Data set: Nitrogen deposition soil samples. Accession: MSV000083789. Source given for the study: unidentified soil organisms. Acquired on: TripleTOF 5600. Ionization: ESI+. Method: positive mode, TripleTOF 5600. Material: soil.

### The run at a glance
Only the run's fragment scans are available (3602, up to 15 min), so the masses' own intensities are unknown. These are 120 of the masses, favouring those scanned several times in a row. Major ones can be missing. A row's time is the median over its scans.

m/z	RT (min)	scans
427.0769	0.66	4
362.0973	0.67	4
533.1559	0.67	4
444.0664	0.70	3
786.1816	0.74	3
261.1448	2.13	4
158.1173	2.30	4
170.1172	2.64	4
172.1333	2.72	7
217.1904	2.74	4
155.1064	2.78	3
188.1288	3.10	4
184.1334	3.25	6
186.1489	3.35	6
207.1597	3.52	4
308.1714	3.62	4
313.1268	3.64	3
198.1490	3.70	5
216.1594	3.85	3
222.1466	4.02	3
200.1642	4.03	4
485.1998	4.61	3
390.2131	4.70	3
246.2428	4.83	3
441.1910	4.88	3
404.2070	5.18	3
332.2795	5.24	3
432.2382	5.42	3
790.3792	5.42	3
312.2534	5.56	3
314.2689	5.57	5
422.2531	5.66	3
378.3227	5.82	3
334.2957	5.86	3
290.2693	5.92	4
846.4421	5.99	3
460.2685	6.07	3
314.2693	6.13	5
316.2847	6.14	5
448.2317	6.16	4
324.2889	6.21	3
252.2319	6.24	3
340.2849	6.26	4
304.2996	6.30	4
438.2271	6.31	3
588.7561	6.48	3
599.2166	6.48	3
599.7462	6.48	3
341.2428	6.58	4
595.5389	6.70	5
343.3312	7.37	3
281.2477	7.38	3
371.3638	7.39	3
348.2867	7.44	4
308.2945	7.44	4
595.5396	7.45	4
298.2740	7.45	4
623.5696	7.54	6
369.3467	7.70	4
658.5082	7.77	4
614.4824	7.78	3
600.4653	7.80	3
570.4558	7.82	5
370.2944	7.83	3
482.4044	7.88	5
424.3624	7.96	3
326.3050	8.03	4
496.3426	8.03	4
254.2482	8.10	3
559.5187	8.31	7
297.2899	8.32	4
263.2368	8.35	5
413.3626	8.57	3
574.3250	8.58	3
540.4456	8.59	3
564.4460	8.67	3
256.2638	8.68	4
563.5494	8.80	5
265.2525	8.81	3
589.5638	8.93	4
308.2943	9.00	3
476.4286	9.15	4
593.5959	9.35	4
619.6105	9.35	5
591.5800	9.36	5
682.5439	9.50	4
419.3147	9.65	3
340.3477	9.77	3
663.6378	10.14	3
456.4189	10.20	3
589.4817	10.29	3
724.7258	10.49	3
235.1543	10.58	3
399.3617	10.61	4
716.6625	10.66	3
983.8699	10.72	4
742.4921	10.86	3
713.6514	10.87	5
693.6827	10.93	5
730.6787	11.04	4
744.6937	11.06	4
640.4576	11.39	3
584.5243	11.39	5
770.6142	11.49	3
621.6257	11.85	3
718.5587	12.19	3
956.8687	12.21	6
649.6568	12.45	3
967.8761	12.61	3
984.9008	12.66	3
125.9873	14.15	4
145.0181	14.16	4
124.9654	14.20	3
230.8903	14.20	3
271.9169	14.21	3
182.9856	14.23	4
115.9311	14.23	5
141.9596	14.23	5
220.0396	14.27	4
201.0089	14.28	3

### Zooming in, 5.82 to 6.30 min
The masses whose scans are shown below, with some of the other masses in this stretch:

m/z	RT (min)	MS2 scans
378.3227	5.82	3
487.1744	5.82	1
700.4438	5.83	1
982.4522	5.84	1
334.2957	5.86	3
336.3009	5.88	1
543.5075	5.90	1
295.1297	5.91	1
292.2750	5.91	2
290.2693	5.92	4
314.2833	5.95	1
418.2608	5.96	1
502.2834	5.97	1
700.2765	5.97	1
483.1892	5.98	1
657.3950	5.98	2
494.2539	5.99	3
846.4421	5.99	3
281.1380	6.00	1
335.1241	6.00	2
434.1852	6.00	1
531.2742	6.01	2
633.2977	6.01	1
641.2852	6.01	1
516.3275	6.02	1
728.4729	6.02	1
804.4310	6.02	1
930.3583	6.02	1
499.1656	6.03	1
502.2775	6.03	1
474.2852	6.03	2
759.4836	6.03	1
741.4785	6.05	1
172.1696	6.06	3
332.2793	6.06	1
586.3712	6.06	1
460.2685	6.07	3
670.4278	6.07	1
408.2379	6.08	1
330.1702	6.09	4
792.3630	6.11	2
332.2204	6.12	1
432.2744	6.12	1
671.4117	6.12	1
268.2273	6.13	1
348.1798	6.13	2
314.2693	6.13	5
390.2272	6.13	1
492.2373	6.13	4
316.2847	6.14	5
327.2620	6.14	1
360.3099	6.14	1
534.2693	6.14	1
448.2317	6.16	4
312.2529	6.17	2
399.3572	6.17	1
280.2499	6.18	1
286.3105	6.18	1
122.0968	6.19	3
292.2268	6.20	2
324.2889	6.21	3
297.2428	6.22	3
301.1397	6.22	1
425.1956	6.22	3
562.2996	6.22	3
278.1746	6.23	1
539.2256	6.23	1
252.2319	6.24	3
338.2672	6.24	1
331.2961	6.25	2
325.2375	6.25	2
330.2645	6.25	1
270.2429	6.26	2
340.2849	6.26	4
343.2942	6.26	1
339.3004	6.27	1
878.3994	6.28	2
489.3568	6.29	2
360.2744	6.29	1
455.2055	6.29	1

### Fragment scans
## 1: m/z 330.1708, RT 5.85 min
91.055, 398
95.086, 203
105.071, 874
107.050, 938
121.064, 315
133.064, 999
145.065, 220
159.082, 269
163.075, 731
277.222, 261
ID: [M+NH4]+ of C19H20O4; a weak lead is c1cc(OCC2CO2)ccc1Cc1ccc(OCC2CO2)cc1 or something close to it. (p = 0.55).
Peak formulas, by exact mass: 91.055: C7H7+; 95.086: C7H11+; 105.071: C8H9+; 107.050: C7H7O+; 121.064: C8H9O+; 133.064: C9H9O+; 145.065: C10H9O+; 159.082: C11H11O+; 163.075: C10H11O2+
Possible structures for C19H20O4 [M+NH4]+ (probability): c1cc(OCC2CO2)ccc1Cc1ccc(OCC2CO2)cc1, p=0.30; c1ccc(OCC2CO2)c(Cc2ccccc2OCC2CO2)c1, p=0.12; c1ccc(OCC2CO2)c(Cc2ccc(OCC3CO3)cc2)c1, p=0.07; other, p=0.51

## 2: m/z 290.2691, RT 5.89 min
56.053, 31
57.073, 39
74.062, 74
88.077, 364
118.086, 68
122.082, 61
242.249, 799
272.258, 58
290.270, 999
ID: Best ion formula, uncertain: C16H36NO3+. (p = 0.50).
Peak formulas, by exact mass: 74.062: C3H8NO+; 88.077: C4H10NO+; 118.086: C5H12NO2+; 122.082: C4H12NO3+; 242.249: C15H32NO+ loss of CH4O2; 272.258: C16H34NO2+ loss of H2O; 290.270: C16H36NO3+ precursor
Possible structures for C16H36NO3 [M]+ (probability): dodecyl-hydroxy-bis(2-hydroxyethyl)azanium, CCCCCCCCCCCC[N+](O)(CCO)CCO, p=0.43; other, p=0.57

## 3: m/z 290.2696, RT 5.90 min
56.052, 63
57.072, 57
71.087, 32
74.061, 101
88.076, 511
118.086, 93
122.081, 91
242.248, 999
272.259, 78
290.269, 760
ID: C16H36NO3+; most likely C16H35NO3 as [M+H]+. No structure assigned. (p = 0.82). Class: Organonitrogen compounds. A better scan would help confirm this.
Peak formulas, by exact mass: 74.061: C3H8NO+; 88.076: C4H10NO+; 118.086: C5H12NO2+; 122.081: C4H12NO3+; 242.248: C15H32NO+ loss of CH4O2; 272.259: C16H34NO2+ loss of H2O; 290.269: C16H36NO3+ precursor
Possible structures for C16H35NO3 [M+H]+ (probability): N,N-bis(2-hydroxyethyl)dodecan-1-amine oxide, CCCCCCCCCCCC[N+]([O-])(CCO)CCO, p=0.44; other, p=0.56

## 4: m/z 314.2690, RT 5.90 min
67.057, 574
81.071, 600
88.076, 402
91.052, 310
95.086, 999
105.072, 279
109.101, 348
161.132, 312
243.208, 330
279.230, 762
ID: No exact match. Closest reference: FA 18:2;O ([M+H]+ 297.2424), shifted by +17.0265 (+H3N). That gives C18H36NO3+. The formula is firmer than the structure.
Peak formulas, by exact mass: 81.071: C6H9+; 88.076: C4H10NO+; 95.086: C7H11+; 109.101: C8H13+; 161.132: C12H17+; 279.230: C18H31O2+ loss of H2O + NH3

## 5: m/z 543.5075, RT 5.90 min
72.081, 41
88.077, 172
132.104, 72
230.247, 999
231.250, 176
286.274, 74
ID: [M+H]+ of C32H66N2O4; a weak lead is 7,16-didecyl-1,4,10,13-tetraoxa-7,16-diazacyclooctadecane, CCCCCCCCCCN1CCOCCOCCN(CCCCCCCCCC)CCOCCOCC1 or something close to it. (p = 0.65).
Peak formulas, by exact mass: 72.081: C4H10N+; 88.077: C4H10NO+; 230.247: C14H32NO+; 286.274: C17H36NO2+

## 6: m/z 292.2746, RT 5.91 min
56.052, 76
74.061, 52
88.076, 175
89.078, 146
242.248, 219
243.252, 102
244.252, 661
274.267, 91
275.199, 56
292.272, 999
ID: By mass alone: 88.076 C4H10NO+, 74.061 C3H8NO+.

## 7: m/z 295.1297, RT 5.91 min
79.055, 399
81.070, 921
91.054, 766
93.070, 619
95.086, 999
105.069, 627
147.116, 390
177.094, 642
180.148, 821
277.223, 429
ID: By mass alone: 95.086 C7H11+, 93.070 C7H9+, 81.070 C6H9+, 79.055 C6H7+.

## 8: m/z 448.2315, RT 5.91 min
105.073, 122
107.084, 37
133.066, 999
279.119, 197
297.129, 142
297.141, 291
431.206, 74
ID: C24H34NO7+; most likely C24H30O7 as [M+NH4]+. No structure assigned. A better scan would help confirm this. (p = 0.82).
Peak formulas, by exact mass: 133.066: C9H9O+; 431.206: C24H31O7+ loss of NH3

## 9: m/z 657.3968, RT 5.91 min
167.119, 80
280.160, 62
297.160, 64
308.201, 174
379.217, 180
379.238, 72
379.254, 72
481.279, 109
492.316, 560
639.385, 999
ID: Mass differences fit H2O to 639.385.

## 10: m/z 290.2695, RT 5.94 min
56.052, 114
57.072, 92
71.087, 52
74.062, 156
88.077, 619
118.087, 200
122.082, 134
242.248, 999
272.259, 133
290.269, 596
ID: The ion is C16H36NO3+. (p = 0.99).
Peak formulas, by exact mass: 71.087: C5H11+; 74.062: C3H8NO+; 88.077: C4H10NO+; 118.087: C5H12NO2+; 122.082: C4H12NO3+; 242.248: C15H32NO+ loss of CH4O2; 272.259: C16H34NO2+ loss of H2O; 290.269: C16H36NO3+ precursor

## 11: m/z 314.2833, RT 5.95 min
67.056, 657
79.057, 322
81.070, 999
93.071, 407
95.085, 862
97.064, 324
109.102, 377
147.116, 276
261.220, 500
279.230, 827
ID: By mass alone: 109.102 C8H13+, 93.071 C7H9+, 81.070 C6H9+, 67.056 C5H7+.

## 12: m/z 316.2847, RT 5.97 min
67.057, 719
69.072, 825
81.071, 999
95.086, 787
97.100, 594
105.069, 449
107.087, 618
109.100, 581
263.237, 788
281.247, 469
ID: C18H38NO3+; most likely C18H34O3 as [M+NH4]+. No structure assigned. (p = 0.76).
Peak formulas, by exact mass: 81.071: C6H9+; 95.086: C7H11+; 97.100: C7H13+; 105.069: C8H9+; 107.087: C8H11+; 109.100: C8H13+; 263.237: C18H31O+ loss of 2 H2O + NH3; 281.247: C18H33O2+ loss of H2O + NH3

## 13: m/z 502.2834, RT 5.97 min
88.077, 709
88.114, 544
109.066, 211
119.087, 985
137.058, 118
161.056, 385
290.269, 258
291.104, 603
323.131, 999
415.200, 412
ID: By mass alone: 119.087 C9H11+, 109.066 C7H9O+, 88.114 C5H14N+, 88.077 C4H10NO+.

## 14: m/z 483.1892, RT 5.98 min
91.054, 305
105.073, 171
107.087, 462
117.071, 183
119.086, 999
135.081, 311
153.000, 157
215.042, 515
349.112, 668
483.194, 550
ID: By mass alone: 119.086 C9H11+, 107.087 C8H11+.

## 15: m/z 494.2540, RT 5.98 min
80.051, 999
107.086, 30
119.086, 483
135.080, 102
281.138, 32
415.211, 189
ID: By mass alone: 119.086 C9H11+, 80.051 C5H6N+. Tentative formulas, best first: C29H36NO6+ 0.34.

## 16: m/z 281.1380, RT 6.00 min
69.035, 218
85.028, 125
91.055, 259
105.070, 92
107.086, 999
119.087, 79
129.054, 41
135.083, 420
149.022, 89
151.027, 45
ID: The ion is C15H21O5+. (p = 1.00).
Peak formulas, by exact mass: 69.035: C4H5O+; 85.028: C4H5O2+; 91.055: C7H7+; 105.070: C8H9+; 107.086: C8H11+; 119.087: C9H11+; 129.054: C6H9O3+; 149.022: C8H5O3+
Possible structures for C15H22O6 [M+H-H2O]+ (probability): Cc1ccc(C2OC(CO)C(O)C(C(O)CO)O2)cc1C, p=0.27; Cc1ccc(C2OCC(O)C(C(O)C(O)CO)O2)cc1C, p=0.09; Cc1ccc(C2OCC(O)C(C(O)C(O)CO)O2)c(C)c1, p=0.07; other, p=0.57

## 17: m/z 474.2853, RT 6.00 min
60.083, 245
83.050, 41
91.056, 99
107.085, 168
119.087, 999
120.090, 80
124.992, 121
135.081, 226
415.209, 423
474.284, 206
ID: Best ion formula, uncertain: C27H40NO6+. A better scan would help confirm this. (p = 0.87).
Peak formulas, by exact mass: 83.050: C5H7O+; 91.056: C7H7+; 107.085: C8H11+; 119.087: C9H11+; 135.081: C9H11O+; 415.209: C24H31O6+ loss of C3H9N; 474.284: C27H40NO6+ precursor

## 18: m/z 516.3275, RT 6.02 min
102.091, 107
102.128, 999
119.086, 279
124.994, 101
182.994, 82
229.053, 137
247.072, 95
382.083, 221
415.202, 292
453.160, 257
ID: By mass alone: 119.086 C9H11+, 102.128 C6H16N+.

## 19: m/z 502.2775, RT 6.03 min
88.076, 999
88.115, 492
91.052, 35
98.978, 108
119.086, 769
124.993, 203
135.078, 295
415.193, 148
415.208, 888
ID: By mass alone: 119.086 C9H11+, 88.076 C4H10NO+.

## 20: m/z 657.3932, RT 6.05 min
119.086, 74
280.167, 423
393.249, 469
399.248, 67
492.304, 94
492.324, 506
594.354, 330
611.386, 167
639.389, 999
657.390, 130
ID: Mass differences fit CH2O2 to 611.386. By mass alone: 119.086 C9H11+.

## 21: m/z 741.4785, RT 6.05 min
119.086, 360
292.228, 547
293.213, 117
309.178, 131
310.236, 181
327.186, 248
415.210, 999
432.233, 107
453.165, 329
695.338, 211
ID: By mass alone: 119.086 C9H11+.

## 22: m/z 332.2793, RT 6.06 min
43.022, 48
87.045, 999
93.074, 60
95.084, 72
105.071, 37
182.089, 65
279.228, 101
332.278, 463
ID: Tentative formulas, best first: C18H38NO4+ 0.55. If C18H38NO4+: peaks explained: 95.084 C7H11+, 87.045 C4H7O2+.

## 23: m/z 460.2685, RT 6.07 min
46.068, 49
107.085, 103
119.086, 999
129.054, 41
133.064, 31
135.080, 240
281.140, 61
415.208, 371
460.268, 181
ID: By mass alone: 119.086 C9H11+. Tentative formulas, best first: C26H38NO6+ 0.45.

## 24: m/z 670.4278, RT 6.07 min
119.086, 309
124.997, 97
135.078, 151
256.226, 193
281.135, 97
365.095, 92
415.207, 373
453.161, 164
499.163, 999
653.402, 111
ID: Mass differences fit NH3 to 653.402. By mass alone: 119.086 C9H11+.

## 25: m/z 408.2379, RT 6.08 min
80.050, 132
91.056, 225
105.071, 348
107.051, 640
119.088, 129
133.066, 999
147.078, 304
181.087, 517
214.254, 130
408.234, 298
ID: C22H34NO6+; most likely C22H30O6 as [M+NH4]+. No structure assigned. (p = 0.96).
Peak formulas, by exact mass: 105.071: C8H9+; 133.066: C9H9O+; 181.087: C10H13O3+; 408.234: C22H34NO6+ precursor

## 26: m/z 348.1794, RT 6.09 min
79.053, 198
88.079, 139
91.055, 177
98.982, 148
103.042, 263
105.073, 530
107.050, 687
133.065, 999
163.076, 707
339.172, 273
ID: The ion is C19H26NO5+. (p = 1.00).
Peak formulas, by exact mass: 91.055: C7H7+; 107.050: C7H7O+; 133.065: C9H9O+; 163.076: C10H11O2+

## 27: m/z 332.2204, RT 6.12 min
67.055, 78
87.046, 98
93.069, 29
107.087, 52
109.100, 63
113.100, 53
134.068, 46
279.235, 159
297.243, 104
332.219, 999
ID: The ion is C18H31NNaO3+. Another ion of the same compound would help confirm this. (p = 0.95).
Peak formulas, by exact mass: 67.055: C5H7+; 107.087: C8H11+; 109.100: C8H13+; 279.235: C18H31O2+ loss of NNaO; 332.219: C18H31NNaO3+ precursor

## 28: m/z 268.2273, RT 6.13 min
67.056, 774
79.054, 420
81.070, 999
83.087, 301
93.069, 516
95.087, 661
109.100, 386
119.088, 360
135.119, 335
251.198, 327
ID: The ion is C16H30NO2+. (p = 0.98).
Peak formulas, by exact mass: 79.054: C6H7+; 81.070: C6H9+; 83.087: C6H11+; 93.069: C7H9+; 95.087: C7H11+; 109.100: C8H13+

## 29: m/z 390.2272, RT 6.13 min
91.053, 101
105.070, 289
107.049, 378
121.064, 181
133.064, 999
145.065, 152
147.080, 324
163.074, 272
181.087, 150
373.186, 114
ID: The ion is C22H32NO5+. (p = 0.99).
Peak formulas, by exact mass: 91.053: C7H7+; 105.070: C8H9+; 107.049: C7H7O+; 121.064: C8H9O+; 133.064: C9H9O+; 145.065: C10H9O+; 147.080: C10H11O+; 163.074: C10H11O2+; 181.087: C10H13O3+

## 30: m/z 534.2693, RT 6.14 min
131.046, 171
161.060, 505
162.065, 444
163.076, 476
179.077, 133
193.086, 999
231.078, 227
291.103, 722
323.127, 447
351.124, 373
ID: C28H40NO9+; most likely C28H36O9 as [M+NH4]+. No structure assigned. A better scan would help confirm this. (p = 0.78).
Peak formulas, by exact mass: 161.060: C10H9O2+; 163.076: C10H11O2+; 193.086: C11H13O3+; 291.103: C19H15O3+

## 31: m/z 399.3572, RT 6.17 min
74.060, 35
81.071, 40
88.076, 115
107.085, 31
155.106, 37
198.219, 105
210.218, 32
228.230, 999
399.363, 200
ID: C23H47N2O3+; most likely C23H46N2O3 as [M+H]+. No structure assigned. (p = 0.95).
Peak formulas, by exact mass: 81.071: C6H9+; 88.076: C4H10NO+; 228.230: C14H30NO+; 399.363: C23H47N2O3+ precursor

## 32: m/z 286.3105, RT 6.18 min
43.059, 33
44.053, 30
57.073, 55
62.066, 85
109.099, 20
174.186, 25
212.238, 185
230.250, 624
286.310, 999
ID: C18H40NO+; most likely C18H39NO as [M+H]+. No structure assigned. (p = 0.91).
Peak formulas, by exact mass: 174.186: C10H24NO+; 212.238: C14H30N+ loss of C4H10O; 230.250: C14H32NO+ loss of C4H8; 286.310: C18H40NO+ precursor

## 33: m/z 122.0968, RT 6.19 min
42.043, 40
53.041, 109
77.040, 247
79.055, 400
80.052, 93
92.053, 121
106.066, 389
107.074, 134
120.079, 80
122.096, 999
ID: C8H12N+; most likely C8H11N as [M+H]+. No structure assigned. (p = 0.99). Class: Pyridines and derivatives.
Peak formulas, by exact mass: 77.040: C6H5+ loss of C2H7N; 79.055: C6H7+ loss of C2H5N; 106.066: C7H8N+ loss of CH4; 122.096: C8H12N+ precursor
Possible structures for C8H11N [M+H]+ (probability): 2,4,6-Trimethylpyridine, Cc1cc(C)nc(C)c1, p=0.15; 2,3,6-trimethylpyridine, Cc1ccc(C)c(C)n1, p=0.06; 2,3,5-Trimethylpyridine, Cc1cnc(C)c(C)c1, p=0.04; other, p=0.75

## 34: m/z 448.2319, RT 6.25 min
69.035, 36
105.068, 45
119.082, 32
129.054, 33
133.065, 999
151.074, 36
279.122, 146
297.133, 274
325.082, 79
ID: C24H34NO7+; most likely C24H30O7 as [M+NH4]+. No structure assigned. (p = 0.89). Class: Benzene and substituted derivatives.
Peak formulas, by exact mass: 133.065: C9H9O+; 279.122: C15H19O5+; 297.133: C15H21O6+

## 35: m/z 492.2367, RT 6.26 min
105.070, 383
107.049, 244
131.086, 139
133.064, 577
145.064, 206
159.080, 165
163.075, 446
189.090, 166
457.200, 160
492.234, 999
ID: C29H34NO6+; most likely C29H30O6 as [M+NH4]+. No structure assigned. (p = 0.94).
Peak formulas, by exact mass: 105.070: C8H9+; 107.049: C7H7O+; 131.086: C10H11+; 133.064: C9H9O+; 145.064: C10H9O+; 159.080: C11H11O+; 163.075: C10H11O2+; 189.090: C12H13O2+; 457.200: C29H29O5+ loss of H2O + NH3; 492.234: C29H34NO6+ precursor
Possible structures for C29H30O6 [M+NH4]+ (probability): c1ccc(OCC2CO2)c(Cc2cccc(Cc3ccccc3OCC3CO3)c2OCC2CO2)c1, p=0.09; CC(c1ccc(OCC2CO2)cc1)(c1ccc(OCC2CO2)cc1)c1ccc(OCC2CO2)cc1, p=0.06; c1cc(OCC2CO2)ccc1Cc1ccc(Cc2ccc(OCC3CO3)cc2)c(OCC2CO2)c1, p=0.04; other, p=0.81

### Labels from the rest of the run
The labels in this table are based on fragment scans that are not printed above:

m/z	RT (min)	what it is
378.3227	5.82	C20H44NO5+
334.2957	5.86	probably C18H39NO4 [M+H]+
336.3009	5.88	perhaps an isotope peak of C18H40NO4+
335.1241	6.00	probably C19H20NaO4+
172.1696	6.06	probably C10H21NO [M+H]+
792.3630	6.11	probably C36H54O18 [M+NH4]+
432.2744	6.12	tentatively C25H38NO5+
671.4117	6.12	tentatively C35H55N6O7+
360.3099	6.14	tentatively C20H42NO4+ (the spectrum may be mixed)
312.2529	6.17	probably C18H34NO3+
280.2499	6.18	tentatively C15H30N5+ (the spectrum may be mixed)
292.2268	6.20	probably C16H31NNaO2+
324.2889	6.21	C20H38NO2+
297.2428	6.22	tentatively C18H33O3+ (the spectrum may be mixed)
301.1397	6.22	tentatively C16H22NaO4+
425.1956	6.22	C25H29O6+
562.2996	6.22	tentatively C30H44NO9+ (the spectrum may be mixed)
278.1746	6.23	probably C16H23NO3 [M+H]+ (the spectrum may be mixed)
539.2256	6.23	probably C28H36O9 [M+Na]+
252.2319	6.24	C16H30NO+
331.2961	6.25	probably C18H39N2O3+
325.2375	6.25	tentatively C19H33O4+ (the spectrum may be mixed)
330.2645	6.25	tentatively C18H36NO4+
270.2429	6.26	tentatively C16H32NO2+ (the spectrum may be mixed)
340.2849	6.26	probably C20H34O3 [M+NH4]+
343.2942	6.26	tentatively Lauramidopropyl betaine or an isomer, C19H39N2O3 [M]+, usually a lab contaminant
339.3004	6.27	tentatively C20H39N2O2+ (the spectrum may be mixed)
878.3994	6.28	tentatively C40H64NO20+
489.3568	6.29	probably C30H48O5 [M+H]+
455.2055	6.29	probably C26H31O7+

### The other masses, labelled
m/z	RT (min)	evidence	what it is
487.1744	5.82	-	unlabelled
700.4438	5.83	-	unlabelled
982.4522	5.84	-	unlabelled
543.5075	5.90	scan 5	tentatively 7,16-didecyl-1,4,10,13-tetraoxa-7,16-diazacyclooctadecane or an isomer, C32H66N2O4 [M+H]+, usually a lab contaminant
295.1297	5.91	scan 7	unlabelled
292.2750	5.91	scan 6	unlabelled
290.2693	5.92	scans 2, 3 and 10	probably C16H35NO3 [M+H]+
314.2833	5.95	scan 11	unlabelled
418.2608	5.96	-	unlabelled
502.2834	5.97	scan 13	unlabelled
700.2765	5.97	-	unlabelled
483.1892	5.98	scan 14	unlabelled
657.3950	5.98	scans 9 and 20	unlabelled
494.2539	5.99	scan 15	unlabelled
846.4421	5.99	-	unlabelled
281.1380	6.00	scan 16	C15H21O5+
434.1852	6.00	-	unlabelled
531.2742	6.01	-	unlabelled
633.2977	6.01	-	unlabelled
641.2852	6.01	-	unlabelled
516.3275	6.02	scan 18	unlabelled
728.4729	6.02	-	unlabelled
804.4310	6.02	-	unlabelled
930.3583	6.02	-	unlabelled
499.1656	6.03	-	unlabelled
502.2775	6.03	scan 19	unlabelled
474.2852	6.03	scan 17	tentatively C27H40NO6+
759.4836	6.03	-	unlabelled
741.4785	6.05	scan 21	unlabelled
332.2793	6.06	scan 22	unlabelled
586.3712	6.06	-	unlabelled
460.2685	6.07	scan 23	unlabelled
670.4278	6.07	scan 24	unlabelled
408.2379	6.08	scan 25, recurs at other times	probably C22H30O6 [M+NH4]+ (perhaps background, or a peak's tail)
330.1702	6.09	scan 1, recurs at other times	tentatively c1cc(OCC2CO2)ccc1Cc1ccc(OCC2CO2)cc1 or an isomer, C19H20O4 [M+NH4]+, usually a lab contaminant (perhaps background, or a peak's tail)
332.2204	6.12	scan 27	probably C18H31NNaO3+
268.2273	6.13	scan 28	C16H30NO2+
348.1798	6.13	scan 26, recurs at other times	C19H26NO5+ (perhaps background, or a peak's tail)
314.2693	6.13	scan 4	C18H36NO3+
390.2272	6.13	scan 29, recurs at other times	C22H32NO5+ (perhaps background, or a peak's tail)
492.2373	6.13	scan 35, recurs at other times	probably C29H30O6 [M+NH4]+ (perhaps background, or a peak's tail)
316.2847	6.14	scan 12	probably C18H34O3 [M+NH4]+
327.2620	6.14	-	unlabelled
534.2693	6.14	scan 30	probably C28H36O9 [M+NH4]+
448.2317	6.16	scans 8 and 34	probably C24H30O7 [M+NH4]+
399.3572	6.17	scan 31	probably C23H46N2O3 [M+H]+
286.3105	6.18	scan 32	probably C18H39NO [M+H]+
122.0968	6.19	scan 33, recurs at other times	probably C8H11N [M+H]+ (perhaps background, or a peak's tail)
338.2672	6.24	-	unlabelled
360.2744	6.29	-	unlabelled